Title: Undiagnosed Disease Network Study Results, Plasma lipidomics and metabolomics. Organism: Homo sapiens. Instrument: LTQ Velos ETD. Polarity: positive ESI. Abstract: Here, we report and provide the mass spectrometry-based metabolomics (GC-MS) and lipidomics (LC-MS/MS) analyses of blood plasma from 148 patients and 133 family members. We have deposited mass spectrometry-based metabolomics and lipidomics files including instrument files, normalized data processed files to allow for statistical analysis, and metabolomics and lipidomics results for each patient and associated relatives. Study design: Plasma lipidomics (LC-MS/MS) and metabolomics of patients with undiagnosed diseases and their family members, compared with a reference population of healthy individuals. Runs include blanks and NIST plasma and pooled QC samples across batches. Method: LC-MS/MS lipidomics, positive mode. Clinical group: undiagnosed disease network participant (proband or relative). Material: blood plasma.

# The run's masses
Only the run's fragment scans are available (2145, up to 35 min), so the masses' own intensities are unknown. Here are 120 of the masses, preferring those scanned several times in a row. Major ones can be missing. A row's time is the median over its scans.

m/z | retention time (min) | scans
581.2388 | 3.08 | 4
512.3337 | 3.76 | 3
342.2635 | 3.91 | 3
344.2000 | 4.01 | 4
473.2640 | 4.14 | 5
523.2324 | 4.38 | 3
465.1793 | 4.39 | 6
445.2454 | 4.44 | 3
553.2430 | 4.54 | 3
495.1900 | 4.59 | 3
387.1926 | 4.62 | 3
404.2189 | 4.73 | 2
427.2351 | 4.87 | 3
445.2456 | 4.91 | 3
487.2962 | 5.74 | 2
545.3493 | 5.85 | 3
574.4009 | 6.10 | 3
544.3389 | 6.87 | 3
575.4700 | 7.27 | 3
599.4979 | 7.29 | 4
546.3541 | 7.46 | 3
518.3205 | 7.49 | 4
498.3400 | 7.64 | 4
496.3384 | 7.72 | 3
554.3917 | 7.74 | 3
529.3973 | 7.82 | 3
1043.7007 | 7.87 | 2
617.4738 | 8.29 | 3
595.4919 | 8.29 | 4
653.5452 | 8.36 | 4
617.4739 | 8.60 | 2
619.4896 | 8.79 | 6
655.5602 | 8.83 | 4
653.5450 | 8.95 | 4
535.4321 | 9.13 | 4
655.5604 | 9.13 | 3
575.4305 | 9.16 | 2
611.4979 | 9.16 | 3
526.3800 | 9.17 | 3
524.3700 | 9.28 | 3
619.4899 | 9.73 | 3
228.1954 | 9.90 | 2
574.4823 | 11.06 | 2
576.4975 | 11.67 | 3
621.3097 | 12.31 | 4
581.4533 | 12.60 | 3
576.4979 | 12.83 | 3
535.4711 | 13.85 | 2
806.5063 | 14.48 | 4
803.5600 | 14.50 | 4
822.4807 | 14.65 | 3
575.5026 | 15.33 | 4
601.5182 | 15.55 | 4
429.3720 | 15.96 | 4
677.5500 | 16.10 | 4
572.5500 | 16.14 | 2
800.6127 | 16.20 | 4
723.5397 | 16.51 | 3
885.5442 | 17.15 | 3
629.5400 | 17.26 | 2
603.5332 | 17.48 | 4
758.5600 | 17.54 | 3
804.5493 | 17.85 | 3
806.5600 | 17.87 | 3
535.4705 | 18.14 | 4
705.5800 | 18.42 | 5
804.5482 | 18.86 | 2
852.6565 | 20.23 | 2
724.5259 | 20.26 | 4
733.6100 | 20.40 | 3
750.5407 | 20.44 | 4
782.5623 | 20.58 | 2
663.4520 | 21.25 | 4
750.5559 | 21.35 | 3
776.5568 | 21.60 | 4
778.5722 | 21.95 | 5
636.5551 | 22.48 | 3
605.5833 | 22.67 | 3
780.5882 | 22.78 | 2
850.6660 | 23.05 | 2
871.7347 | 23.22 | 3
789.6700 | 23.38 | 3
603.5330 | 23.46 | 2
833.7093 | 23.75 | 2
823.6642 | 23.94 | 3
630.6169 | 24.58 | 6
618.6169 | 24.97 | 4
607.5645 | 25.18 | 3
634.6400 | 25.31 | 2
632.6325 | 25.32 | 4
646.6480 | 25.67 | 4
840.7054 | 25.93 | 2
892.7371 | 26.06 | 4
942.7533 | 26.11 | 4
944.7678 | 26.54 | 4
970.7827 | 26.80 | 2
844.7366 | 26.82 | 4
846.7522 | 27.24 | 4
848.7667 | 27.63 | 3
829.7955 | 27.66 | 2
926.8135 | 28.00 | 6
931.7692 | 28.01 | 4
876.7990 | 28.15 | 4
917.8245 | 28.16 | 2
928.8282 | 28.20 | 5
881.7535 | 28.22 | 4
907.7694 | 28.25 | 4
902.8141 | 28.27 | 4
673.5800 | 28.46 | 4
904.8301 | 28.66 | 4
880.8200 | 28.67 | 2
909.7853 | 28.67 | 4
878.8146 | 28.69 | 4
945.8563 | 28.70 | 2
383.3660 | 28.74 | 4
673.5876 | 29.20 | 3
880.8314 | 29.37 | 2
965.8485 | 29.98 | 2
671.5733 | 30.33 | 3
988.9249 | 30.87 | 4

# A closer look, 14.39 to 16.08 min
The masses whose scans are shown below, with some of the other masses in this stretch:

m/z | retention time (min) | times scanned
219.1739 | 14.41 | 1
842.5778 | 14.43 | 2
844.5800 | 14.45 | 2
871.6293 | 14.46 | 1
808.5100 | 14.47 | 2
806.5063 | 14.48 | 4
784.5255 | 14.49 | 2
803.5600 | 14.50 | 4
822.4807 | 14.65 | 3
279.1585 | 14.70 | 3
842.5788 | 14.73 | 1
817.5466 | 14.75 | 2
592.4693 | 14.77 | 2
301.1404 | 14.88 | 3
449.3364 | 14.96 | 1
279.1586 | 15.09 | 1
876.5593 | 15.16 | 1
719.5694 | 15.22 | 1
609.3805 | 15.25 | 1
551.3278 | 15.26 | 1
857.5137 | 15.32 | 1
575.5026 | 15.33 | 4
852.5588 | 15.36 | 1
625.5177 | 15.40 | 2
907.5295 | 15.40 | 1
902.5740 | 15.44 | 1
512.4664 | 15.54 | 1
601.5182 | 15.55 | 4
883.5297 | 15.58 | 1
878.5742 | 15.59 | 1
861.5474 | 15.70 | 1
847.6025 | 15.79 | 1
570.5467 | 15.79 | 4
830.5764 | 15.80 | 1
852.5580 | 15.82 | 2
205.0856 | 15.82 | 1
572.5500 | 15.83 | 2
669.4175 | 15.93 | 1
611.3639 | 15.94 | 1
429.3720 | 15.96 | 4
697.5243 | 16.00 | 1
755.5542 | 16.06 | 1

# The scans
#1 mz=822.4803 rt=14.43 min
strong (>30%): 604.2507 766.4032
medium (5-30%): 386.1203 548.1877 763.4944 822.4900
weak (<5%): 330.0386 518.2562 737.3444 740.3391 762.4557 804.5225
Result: Ion formula probably C46H74KNO7P+. This ion alone may not settle the call. Some main peaks are unassigned, so the spectrum may be mixed.

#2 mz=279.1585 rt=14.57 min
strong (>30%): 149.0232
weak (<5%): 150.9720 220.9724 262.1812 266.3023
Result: Likely formula C16H22O4 ([M+H]+, ion C16H23O4+). Estimated probability 0.77. Class: Benzene and substituted derivatives.
Chance of each structure for C16H22O4 [M+H]+: Dibutyl phthalate, CCCCOC(=O)c1ccccc1C(=O)OCCCC, p=0.29 | Diisobutyl phthalate, CC(C)COC(=O)c1ccccc1C(=O)OCC(C)C, p=0.08 | Octyl hydrogen phthalate, CCCCCCCCOC(=O)c1ccccc1C(=O)O, p=0.06 | none of these, p=0.57
Peak assignments: 149.0232: C8H5O3+

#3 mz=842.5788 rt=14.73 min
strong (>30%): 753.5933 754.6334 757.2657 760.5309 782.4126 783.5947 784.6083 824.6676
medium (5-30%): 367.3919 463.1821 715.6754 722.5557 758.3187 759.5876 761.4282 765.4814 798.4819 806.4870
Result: Ion formula probably C50H76N5O6+. This ion alone may not settle the call. Some main peaks are unassigned, so the spectrum may be mixed.

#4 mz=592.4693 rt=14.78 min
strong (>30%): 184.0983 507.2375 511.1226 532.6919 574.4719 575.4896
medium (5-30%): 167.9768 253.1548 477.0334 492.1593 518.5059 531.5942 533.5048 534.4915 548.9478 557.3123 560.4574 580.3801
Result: The ion is C32H67NO6P+. This scan alone may not settle the call.

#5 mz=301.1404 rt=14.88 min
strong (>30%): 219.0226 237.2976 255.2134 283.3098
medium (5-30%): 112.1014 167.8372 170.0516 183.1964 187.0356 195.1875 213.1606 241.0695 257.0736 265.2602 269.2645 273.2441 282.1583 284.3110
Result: The ion is C16H22NaO4+. This ion alone may not settle the call. Some main peaks are unassigned, so the spectrum may be mixed.

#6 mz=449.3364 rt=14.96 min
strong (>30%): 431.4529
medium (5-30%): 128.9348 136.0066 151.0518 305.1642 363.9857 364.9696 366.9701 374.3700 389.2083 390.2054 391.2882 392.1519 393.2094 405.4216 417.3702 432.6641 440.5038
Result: Ion formula probably C26H45N2O4+. This scan alone may not settle the call. Some main peaks are unassigned, so the spectrum may be mixed.

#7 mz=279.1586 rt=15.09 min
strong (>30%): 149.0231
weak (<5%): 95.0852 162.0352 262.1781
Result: Tentatively Dibutyl phthalate, CCCCOC(=O)c1ccccc1C(=O)OCCCC or a related isomer (C16H22O4, [M+H]+). Estimated probability 0.52. Class: Benzene and substituted derivatives.
Peak assignments: 149.0231: C8H5O3+

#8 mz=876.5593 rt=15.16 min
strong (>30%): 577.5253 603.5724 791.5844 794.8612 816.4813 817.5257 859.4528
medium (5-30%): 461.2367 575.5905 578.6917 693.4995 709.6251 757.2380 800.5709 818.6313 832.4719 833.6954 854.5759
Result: Ion formula probably C50H79NNaO10+. This ion alone may not settle the call.

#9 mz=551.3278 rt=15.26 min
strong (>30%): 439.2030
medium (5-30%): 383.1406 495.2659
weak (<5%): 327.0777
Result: Tentatively bis(2,4-ditert-butylphenyl) phenyl phosphate, CC(C)(C)c1ccc(OP(=O)(Oc2ccccc2)Oc2ccc(C(C)(C)C)cc2C(C)(C)C)c(C(C)(C)C)c1 (C34H47O4P, [M+H]+). Estimated probability 0.55. Class: Organic phosphoric acids and derivatives.
Chance of each structure for C34H47O4P [M+H]+: bis(2,4-ditert-butylphenyl) phenyl phosphate, CC(C)(C)c1ccc(OP(=O)(Oc2ccccc2)Oc2ccc(C(C)(C)C)cc2C(C)(C)C)c(C(C)(C)C)c1, p=0.55 | none of these, p=0.45
Peak assignments: 383.1406: C22H24O4P+ | 439.2030: C26H32O4P+ | 495.2659: C30H40O4P+

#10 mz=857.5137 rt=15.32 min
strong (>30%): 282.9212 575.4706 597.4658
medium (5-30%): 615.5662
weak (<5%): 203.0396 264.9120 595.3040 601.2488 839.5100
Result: Ion formula probably C43H79NaO13P+. This scan alone may not settle the call.

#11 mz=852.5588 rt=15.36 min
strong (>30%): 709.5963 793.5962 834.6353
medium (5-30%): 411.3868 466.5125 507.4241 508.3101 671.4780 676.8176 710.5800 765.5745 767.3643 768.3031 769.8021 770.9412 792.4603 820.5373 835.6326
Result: Ion formula probably C43H83NO13P+. This ion alone may not settle the call.

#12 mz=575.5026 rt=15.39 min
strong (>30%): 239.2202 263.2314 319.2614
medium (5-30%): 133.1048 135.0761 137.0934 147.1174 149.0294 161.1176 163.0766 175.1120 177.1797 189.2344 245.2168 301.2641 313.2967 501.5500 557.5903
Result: Ion formula probably C37H67O4+.

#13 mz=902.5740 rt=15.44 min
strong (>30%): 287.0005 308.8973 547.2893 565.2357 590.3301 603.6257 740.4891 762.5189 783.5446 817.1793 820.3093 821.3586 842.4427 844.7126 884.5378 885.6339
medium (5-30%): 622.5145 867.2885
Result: The ion is C47H85NO13P+. This ion alone may not settle the call.

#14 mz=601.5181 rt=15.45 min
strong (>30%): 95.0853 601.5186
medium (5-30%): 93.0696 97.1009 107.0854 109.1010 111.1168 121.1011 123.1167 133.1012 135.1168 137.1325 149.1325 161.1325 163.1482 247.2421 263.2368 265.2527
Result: Likely formula C39H70O5 ([M+H-H2O]+, ion C39H69O4+). Estimated probability 0.84.
Peak assignments: 93.0696: C7H9+ | 95.0853: C7H11+ | 97.1009: C7H13+ | 107.0854: C8H11+ | 109.1010: C8H13+ | 111.1168: C8H15+ | 121.1011: C9H13+ | 123.1167: C9H15+ | 133.1012: C10H13+ | 135.1168: C10H15+ | 137.1325: C10H17+ | 149.1325: C11H17+ | 161.1325: C12H17+ | 163.1482: C12H19+ | 247.2421: C18H31+ | 263.2368: C18H31O+ | 265.2527: C18H33O+ | 601.5186: C39H69O4+ precursor

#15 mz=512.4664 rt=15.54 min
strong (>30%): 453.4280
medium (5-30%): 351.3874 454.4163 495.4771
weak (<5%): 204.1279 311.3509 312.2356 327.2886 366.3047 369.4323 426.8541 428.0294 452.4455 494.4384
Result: Ion formula probably C31H62NO4+. Estimated probability 0.71.
Peak assignments: 453.4280: C29H57O3+

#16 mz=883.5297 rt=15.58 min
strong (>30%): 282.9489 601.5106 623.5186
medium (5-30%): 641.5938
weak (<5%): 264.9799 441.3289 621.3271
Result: Likely the lipid PI 38:6 (C47H79O13P, [M+H]+). This scan alone may not settle the call. Estimated probability 0.78.
Peak assignments: 282.9489: C6H4O11P+ | 623.5186: C45H67O+

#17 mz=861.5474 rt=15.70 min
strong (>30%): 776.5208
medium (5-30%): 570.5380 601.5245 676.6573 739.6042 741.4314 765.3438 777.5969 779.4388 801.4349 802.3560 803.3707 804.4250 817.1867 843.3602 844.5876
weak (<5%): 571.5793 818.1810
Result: A weak lead: PI 36:3, C45H81O13P, [M+H]+. Estimated probability 0.59.
Peak assignments: 570.5380: C39H70O2+• | 571.5793: C40H75O+ | 776.5208: C41H77O11P+•

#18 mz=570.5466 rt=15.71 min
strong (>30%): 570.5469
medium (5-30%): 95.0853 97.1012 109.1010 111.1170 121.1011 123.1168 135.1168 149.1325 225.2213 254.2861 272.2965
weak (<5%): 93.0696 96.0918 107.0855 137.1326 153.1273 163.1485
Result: By mass alone: 163.1485 C12H19+, 153.1273 C10H17O+, 149.1325 C11H17+, 137.1326 C10H17+, 135.1168 C10H15+, 123.1168 C9H15+, 121.1011 C9H13+, 111.1170 C8H15+, 109.1010 C8H13+, 107.0855 C8H11+, 97.1012 C7H13+, 95.0853 C7H11+, 93.0696 C7H9+. Formula: undetermined. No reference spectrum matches.

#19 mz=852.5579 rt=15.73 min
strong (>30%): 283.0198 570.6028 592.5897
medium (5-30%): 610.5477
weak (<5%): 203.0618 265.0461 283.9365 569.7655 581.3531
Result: Ion formula probably C48H79NNaO10+. This ion alone may not settle the call.

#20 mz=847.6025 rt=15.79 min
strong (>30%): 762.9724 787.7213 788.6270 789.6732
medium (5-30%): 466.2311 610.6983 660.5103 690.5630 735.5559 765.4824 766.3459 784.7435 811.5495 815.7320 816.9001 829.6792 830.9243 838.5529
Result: Ion formula probably C48H83N2O10+. This scan alone may not settle the call. Some main peaks are unassigned, so the spectrum may be mixed.

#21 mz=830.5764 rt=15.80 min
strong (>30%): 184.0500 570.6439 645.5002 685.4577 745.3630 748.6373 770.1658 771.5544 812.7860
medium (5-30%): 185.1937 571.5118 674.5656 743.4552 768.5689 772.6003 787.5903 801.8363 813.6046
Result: Ion formula probably C48H80NO10+. This ion alone may not settle the call. Some main peaks are unassigned, so the spectrum may be mixed.

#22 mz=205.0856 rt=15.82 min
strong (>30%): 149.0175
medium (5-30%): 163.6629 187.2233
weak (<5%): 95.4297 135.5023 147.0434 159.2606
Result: Ion formula probably C12H13O3+. This scan alone may not settle the call. Some main peaks are unassigned, so the spectrum may be mixed.

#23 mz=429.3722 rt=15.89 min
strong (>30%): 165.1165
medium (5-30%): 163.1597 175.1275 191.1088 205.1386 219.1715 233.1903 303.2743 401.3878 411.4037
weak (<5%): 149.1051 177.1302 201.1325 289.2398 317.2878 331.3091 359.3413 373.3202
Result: The ion is C29H49O2+. This scan alone may not settle the call. Some main peaks are unassigned, so the spectrum may be mixed.

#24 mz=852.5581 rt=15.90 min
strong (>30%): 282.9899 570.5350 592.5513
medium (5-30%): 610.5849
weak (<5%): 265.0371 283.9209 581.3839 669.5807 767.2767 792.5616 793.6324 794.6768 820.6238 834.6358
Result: Ion formula probably C48H79NNaO10+. This ion alone may not settle the call.

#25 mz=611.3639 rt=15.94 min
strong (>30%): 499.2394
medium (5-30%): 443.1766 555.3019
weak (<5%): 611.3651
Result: Ion formula probably C40H52O3P+. Estimated probability 0.66. Class: Benzene and substituted derivatives.
Chance of each structure for C40H51O3P [M+H]+: CC(C)(C)c1ccc(OP(Oc2ccc(-c3ccccc3)cc2)Oc2ccc(C(C)(C)C)cc2C(C)(C)C)c(C(C)(C)C)c1 (in silico), p=0.10 | none of these, p=0.90
Peak assignments: 443.1766: C28H28O3P+ | 499.2394: C32H36O3P+ | 555.3019: C36H44O3P+ | 611.3651: C40H52O3P+ precursor

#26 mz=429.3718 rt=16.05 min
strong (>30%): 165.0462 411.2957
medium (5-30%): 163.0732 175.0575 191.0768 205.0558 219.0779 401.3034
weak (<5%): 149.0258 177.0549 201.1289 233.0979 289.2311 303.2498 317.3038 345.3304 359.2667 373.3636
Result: The ion is C29H49O2+. This scan alone may not settle the call. Some main peaks are unassigned, so the spectrum may be mixed.

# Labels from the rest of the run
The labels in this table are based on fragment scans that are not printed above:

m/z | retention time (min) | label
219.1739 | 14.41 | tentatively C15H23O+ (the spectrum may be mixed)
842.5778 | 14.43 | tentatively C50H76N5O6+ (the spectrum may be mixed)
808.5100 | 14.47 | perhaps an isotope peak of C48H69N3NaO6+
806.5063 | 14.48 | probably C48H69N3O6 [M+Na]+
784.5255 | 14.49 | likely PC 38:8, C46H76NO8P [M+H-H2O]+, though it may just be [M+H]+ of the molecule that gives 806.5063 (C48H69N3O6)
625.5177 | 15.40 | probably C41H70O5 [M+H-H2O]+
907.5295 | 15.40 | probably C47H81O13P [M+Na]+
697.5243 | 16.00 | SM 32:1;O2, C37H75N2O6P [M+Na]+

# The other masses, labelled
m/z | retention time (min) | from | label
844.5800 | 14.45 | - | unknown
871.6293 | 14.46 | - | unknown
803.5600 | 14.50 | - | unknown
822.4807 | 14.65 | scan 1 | tentatively C46H74KNO7P+ (the spectrum may be mixed)
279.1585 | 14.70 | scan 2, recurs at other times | probably C16H22O4 [M+H]+ (perhaps background, or a peak's tail)
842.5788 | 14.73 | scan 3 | tentatively C50H76N5O6+ (the spectrum may be mixed)
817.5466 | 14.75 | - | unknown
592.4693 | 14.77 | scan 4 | probably C32H67NO6P+
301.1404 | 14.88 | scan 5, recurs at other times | probably C16H22NaO4+ (the spectrum may be mixed) (perhaps background, or a peak's tail)
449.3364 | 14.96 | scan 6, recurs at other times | tentatively C26H45N2O4+ (the spectrum may be mixed) (perhaps background, or a peak's tail)
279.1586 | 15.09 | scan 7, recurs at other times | tentatively Dibutyl phthalate or an isomer, C16H22O4 [M+H]+, usually a lab contaminant (perhaps background, or a peak's tail)
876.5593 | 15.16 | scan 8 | tentatively C50H79NNaO10+
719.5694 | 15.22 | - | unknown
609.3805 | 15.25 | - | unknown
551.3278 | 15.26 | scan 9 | tentatively bis(2,4-ditert-butylphenyl) phenyl phosphate, C34H47O4P [M+H]+, usually a lab contaminant
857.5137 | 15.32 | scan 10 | tentatively C43H79NaO13P+
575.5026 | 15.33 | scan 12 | tentatively C37H67O4+
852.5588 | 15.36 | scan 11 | tentatively C43H83NO13P+
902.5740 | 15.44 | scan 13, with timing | probably [M+NH4]+ of the molecule that gives 907.5295 (C47H81O13P)
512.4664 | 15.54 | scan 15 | tentatively C31H62NO4+
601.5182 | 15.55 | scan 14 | probably C39H70O5 [M+H-H2O]+
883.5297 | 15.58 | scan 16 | likely PI 38:6, C47H79O13P [M+H]+
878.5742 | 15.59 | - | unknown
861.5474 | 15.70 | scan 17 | tentatively PI 36:3, C45H81O13P [M+H]+
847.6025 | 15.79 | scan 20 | tentatively C48H83N2O10+ (the spectrum may be mixed)
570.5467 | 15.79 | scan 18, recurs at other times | unknown (perhaps background, or a peak's tail)
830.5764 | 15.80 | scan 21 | tentatively C48H80NO10+ (the spectrum may be mixed)
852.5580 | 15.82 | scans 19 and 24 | tentatively C48H79NNaO10+
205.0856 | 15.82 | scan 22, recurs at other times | tentatively C12H13O3+ (the spectrum may be mixed) (perhaps background, or a peak's tail)
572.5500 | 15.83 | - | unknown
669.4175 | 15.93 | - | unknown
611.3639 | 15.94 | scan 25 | tentatively C40H52O3P+
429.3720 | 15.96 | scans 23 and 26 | probably C29H49O2+ (the spectrum may be mixed)
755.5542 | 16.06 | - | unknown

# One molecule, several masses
- At 15.40 min, 2 masses probably come from one molecule, C47H81O13P: 907.5295 [M+Na]+ and 902.5740 [M+NH4]+.